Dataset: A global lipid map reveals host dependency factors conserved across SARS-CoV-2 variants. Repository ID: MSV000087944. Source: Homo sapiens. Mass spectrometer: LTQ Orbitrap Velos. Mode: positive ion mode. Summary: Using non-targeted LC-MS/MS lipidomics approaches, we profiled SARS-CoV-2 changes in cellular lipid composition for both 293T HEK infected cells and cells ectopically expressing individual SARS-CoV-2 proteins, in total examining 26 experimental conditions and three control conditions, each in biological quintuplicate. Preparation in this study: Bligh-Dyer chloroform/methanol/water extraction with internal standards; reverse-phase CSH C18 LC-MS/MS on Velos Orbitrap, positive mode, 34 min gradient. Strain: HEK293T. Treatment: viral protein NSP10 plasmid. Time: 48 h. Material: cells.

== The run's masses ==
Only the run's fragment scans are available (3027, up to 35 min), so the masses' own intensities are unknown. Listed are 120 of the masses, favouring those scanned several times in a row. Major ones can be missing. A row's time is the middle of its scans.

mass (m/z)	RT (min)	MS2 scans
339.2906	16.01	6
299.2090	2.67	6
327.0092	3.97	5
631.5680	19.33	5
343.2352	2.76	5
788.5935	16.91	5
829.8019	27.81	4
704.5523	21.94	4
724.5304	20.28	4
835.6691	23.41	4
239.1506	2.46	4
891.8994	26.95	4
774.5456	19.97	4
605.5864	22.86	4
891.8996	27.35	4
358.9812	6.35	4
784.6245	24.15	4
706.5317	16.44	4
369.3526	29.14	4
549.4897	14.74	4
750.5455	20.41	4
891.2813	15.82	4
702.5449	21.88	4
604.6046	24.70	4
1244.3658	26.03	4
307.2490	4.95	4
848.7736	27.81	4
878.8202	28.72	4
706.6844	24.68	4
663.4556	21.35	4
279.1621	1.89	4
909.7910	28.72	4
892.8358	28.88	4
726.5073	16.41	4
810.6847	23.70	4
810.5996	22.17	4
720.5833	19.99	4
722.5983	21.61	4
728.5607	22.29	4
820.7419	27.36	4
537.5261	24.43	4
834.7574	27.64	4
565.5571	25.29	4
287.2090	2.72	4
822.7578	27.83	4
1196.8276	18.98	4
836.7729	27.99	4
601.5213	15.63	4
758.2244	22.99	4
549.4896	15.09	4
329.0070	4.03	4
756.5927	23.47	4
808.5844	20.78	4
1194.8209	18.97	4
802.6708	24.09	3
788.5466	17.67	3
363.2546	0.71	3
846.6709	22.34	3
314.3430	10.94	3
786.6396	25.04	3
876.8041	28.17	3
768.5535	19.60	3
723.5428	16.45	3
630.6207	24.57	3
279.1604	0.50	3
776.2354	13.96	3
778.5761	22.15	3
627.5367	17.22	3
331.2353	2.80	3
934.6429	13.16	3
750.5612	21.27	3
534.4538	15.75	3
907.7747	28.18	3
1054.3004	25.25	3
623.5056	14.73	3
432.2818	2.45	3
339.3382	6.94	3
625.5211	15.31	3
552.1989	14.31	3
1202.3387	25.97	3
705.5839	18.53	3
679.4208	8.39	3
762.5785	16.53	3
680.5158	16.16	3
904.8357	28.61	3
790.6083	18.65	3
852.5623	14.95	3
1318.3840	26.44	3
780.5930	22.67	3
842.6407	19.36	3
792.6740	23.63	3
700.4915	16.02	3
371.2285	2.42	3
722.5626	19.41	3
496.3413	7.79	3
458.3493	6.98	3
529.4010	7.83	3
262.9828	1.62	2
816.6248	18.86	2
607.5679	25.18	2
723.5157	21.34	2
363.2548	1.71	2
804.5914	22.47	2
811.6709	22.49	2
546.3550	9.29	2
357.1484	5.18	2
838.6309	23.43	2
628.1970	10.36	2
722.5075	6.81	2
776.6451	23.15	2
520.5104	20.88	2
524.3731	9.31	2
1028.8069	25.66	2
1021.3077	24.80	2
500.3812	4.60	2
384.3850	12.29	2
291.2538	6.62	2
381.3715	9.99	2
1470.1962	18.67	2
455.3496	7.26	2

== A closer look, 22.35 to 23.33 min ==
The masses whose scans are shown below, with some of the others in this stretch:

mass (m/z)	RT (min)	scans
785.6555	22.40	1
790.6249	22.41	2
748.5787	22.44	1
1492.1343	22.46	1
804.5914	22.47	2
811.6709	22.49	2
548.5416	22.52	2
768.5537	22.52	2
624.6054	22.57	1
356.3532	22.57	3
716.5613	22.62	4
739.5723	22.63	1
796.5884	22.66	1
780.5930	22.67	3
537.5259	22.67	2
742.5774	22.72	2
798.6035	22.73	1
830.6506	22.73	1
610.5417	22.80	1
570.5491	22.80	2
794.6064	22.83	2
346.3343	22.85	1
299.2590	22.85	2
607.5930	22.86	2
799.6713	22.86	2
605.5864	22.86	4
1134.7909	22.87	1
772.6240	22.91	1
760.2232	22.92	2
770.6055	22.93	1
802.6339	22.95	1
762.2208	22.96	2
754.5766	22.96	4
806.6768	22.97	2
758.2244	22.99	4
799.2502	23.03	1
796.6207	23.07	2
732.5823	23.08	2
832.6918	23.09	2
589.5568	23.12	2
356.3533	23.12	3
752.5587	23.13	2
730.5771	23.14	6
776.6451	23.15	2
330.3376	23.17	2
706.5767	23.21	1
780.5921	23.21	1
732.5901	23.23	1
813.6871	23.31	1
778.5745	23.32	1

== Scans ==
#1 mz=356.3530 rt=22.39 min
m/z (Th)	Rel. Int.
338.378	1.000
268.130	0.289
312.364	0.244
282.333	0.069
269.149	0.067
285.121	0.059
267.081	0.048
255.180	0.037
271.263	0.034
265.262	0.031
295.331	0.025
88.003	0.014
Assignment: The ion is C22H46NO2+. Some main peaks are unassigned, so the spectrum may be mixed.

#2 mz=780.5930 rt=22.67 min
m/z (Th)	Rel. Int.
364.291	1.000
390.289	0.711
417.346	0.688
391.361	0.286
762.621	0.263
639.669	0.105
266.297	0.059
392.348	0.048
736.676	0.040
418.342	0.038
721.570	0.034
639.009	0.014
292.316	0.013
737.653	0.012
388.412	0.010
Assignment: Tentative composition C45H83NO7P+. Confidence 0.77. Class: Glycerophospholipids.

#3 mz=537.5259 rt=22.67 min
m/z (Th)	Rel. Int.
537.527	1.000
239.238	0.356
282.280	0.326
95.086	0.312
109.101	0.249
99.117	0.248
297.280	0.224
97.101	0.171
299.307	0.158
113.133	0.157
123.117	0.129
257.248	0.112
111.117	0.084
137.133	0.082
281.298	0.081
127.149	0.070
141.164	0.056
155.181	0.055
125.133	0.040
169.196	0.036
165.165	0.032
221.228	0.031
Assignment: By mass alone: 169.196 C12H25+, 165.165 C12H21+, 155.181 C11H23+, 141.164 C10H21+, 137.133 C10H17+, 127.149 C9H19+, 125.133 C9H17+, 123.117 C9H15+, 113.133 C8H17+, 111.117 C8H15+, 109.101 C8H13+, 99.117 C7H15+, 97.101 C7H13+, 95.086 C7H11+. Formula: undetermined. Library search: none.

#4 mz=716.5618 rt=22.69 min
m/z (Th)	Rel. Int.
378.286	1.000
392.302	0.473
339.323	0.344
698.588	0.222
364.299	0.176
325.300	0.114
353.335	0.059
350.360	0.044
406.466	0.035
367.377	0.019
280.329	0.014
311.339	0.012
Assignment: Tentative composition C40H79NO7P+. A better scan would help confirm this.

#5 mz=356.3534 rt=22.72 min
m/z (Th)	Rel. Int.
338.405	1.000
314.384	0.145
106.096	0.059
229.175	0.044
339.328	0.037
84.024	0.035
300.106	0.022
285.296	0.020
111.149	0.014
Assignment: The ion is C22H46NO2+. Some main peaks are unassigned, so the spectrum may be mixed.

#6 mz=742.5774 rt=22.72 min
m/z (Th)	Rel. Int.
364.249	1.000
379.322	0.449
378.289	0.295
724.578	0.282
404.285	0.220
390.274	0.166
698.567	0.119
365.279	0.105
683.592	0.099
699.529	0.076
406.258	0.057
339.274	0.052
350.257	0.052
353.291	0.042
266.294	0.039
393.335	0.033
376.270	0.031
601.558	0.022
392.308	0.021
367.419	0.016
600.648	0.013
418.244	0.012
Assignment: Tentative composition C42H81NO7P+. Confidence 0.83. Class: Glycerophospholipids.
Peak assignments:
- 379.322 C24H43O3+
- 364.249 C21H34NO4+

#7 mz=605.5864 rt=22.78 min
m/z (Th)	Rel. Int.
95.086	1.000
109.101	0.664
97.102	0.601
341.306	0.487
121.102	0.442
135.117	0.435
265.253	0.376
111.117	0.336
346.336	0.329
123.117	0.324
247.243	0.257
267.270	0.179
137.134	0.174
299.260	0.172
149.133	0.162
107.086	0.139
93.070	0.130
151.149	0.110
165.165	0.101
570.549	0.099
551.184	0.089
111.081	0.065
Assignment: Reads as inorganic or metal-containing ion. A better scan would help confirm this. Confidence 0.78.

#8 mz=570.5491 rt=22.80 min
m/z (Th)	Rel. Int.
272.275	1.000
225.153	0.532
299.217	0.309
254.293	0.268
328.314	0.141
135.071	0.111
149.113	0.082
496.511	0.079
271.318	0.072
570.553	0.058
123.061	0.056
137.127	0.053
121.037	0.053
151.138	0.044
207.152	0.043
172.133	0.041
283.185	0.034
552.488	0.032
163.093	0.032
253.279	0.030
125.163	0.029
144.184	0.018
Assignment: Tentative composition C35H72NO4+. A better scan would help confirm this. Some main peaks are unassigned, so the spectrum may be mixed.

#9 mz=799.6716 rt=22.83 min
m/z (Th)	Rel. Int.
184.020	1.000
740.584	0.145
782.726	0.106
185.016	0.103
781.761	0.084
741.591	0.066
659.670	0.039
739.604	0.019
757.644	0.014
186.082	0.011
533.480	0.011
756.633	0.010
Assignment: Tentative composition C46H92N2O6P+. A better scan would help confirm this.

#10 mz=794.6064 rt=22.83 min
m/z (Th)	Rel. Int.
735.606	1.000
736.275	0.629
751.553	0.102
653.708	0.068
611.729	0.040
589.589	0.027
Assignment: Tentatively the lipid PC O-36:2 (C44H86NO7P, [M+Na]+). A better scan would help confirm this. Confidence 0.61.
Peak assignments:
- 735.606 C43H85NaO5P+ (CHNO2 lost)

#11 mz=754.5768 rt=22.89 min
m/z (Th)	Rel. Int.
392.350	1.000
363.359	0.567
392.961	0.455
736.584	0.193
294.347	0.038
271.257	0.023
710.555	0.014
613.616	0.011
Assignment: The ion is C43H81NO7P+. A better scan would help confirm this.

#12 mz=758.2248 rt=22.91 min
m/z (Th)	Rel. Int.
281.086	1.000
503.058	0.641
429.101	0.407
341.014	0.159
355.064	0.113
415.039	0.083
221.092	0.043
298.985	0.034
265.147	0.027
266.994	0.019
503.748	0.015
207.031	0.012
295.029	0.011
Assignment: Reads as siloxane background ion. A better scan would help confirm this. Confidence 0.93.

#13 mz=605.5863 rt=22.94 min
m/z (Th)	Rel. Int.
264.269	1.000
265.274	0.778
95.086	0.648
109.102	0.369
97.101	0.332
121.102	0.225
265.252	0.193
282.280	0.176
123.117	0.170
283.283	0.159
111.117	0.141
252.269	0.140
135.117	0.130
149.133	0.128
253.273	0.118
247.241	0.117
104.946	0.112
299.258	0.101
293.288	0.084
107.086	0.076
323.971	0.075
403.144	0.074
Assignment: By mass alone: 149.133 C11H17+, 135.117 C10H15+, 123.117 C9H15+, 121.102 C9H13+, 111.117 C8H15+, 109.102 C8H13+, 107.086 C8H11+, 97.101 C7H13+, 95.086 C7H11+. Formula: undetermined. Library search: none.

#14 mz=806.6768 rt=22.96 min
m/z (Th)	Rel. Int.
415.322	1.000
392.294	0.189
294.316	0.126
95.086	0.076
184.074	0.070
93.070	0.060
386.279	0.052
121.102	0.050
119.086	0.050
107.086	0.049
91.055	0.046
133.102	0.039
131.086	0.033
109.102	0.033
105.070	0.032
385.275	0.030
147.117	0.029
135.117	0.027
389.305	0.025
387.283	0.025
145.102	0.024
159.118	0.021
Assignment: By mass alone: 121.102 C9H13+, 119.086 C9H11+, 95.086 C7H11+, 93.070 C7H9+. Formula: undetermined. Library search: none.

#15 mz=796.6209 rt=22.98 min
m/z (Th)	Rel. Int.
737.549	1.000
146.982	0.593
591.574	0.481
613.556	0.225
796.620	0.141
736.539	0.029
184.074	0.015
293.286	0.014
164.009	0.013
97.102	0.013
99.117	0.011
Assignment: Tentative composition C44H88NNaO7P+. Confidence 0.80. Class: Glycerophospholipids.
Peak assignments:
- 796.620 C44H88NNaO7P+ precursor
- 737.549 C41H79NaO7P+ (C3H9N lost)
- 591.574 C39H75O3+
- 146.982 C2H5NaO4P+

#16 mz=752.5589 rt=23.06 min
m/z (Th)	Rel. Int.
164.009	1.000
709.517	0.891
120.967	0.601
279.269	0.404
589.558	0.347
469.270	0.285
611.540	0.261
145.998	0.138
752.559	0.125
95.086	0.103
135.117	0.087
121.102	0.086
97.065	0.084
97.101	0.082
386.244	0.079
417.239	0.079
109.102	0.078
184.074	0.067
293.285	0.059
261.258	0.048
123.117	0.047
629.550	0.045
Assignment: Tentative composition C41H80NNaO7P+. Confidence 0.89. Class: Glycerophospholipids. A better scan would help confirm this.
Peak assignments:
- 752.559 C41H80NNaO7P+ precursor
- 709.517 C39H75NaO7P+ (C2H5N lost)
- 629.550 C39H74NaO4+
- 611.540 C39H72NaO3+
- 469.270 C23H43NaO6P+
- 417.239 C19H39NaO6P+
- 386.244 C18H38NNaO4P+
- 293.285 C20H37O+
- 279.269 C19H35O+
- 261.258 C19H33+
- 164.009 C2H8NNaO4P+
- 145.998 C2H6NNaO3P+
- 135.117 C10H15+
- 123.117 C9H15+
- 121.102 C9H13+
- 109.102 C8H13+
- 97.101 C7H13+
- 97.065 C6H9O+
- 95.086 C7H11+

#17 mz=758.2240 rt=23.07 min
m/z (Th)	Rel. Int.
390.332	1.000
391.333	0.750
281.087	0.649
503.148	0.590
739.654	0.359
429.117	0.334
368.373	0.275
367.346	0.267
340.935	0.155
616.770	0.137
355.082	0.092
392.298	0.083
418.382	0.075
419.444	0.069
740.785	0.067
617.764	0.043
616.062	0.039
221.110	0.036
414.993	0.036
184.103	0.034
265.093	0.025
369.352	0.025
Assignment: Reads as siloxane background ion. A better scan would help confirm this. Confidence 0.93.

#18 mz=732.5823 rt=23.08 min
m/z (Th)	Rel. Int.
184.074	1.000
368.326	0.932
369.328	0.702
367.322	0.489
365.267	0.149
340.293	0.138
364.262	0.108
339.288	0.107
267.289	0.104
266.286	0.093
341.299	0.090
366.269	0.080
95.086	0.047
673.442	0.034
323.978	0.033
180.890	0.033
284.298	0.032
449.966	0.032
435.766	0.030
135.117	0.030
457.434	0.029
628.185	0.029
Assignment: Tentative composition C41H81NO7P+. The selected precursor is its M+2 isotope peak. Confidence 0.78.

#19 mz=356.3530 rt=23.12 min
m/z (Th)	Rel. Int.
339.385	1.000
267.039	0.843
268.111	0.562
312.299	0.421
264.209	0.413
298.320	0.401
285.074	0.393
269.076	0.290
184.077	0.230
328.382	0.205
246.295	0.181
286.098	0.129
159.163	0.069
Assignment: Tentative composition C22H46NO2+. Some main peaks are unassigned, so the spectrum may be mixed.

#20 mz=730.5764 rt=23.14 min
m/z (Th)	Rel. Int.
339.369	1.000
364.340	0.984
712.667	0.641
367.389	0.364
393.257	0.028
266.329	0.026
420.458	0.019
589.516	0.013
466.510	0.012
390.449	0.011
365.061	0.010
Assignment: The ion is C41H81NO7P+. A better scan would help confirm this. Some main peaks are unassigned, so the spectrum may be mixed.

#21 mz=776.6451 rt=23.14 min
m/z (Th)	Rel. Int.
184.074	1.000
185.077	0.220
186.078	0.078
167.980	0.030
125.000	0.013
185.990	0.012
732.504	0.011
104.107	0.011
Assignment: Probably PC O-36:1, C44H88NO7P, as [M+H]+. The selected precursor is its M+2 isotope peak. Confidence 0.76.

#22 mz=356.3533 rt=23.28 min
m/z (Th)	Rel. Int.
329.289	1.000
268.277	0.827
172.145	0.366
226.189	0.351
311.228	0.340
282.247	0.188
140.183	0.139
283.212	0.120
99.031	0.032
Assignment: The ion is C22H46NO2+. Some main peaks are unassigned, so the spectrum may be mixed.

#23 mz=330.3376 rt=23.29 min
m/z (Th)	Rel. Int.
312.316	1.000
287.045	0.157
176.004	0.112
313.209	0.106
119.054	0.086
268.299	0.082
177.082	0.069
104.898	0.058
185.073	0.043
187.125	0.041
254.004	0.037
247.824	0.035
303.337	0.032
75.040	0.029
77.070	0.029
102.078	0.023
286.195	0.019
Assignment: Tentative composition C20H44NO2+. Some main peaks are unassigned, so the spectrum may be mixed.

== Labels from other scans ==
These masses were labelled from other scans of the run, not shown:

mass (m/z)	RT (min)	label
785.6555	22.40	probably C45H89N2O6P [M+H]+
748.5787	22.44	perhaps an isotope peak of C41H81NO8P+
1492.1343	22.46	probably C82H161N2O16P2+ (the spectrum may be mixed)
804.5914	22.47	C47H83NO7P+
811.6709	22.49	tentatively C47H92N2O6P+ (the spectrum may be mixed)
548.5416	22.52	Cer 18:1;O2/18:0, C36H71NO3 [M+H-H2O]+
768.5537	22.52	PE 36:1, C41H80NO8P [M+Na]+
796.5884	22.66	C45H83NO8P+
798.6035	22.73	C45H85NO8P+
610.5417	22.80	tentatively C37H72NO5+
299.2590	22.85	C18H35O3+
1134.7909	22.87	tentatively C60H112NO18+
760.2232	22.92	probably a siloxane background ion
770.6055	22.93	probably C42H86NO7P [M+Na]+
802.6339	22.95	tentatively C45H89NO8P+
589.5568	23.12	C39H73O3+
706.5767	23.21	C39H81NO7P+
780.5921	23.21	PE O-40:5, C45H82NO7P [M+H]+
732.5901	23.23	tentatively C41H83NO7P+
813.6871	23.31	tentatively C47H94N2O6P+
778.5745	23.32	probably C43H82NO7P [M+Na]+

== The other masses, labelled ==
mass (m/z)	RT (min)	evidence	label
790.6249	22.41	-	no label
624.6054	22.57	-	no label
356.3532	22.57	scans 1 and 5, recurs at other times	probably C22H46NO2+ (the spectrum may be mixed) (perhaps background, or a peak's tail)
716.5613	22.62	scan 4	tentatively C40H79NO7P+
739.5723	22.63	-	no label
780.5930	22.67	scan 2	tentatively C45H83NO7P+
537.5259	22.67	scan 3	no label
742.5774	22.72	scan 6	tentatively C42H81NO7P+
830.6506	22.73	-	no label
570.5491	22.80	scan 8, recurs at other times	tentatively C35H72NO4+ (the spectrum may be mixed) (perhaps background, or a peak's tail)
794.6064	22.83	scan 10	tentatively PC O-36:2, C44H86NO7P [M+Na]+
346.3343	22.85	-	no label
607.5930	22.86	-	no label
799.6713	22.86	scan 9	tentatively C46H92N2O6P+
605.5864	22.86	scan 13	no label
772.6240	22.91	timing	probably [M+H]+ of the molecule that gives 794.6064 (tentatively PC O-36:2)
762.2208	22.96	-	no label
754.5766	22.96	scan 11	probably C43H81NO7P+
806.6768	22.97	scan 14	no label
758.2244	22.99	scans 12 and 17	probably a siloxane background ion
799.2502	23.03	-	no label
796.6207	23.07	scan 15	tentatively C44H88NNaO7P+
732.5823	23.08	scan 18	perhaps an isotope peak of C41H81NO7P+
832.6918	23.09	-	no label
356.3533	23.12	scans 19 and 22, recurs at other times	tentatively C22H46NO2+ (the spectrum may be mixed) (perhaps background, or a peak's tail)
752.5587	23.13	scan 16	tentatively C41H80NNaO7P+
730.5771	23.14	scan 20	probably C41H81NO7P+ (the spectrum may be mixed)
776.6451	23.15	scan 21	perhaps an isotope peak of C44H89NO7P+
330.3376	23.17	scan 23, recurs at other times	tentatively C20H44NO2+ (the spectrum may be mixed) (perhaps background, or a peak's tail)

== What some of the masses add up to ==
- At 22.83 min, 2 masses probably come from one molecule, tentatively PC O-36:2 (C44H86NO7P): 794.6064 [M+Na]+ and 772.6240 [M+H]+.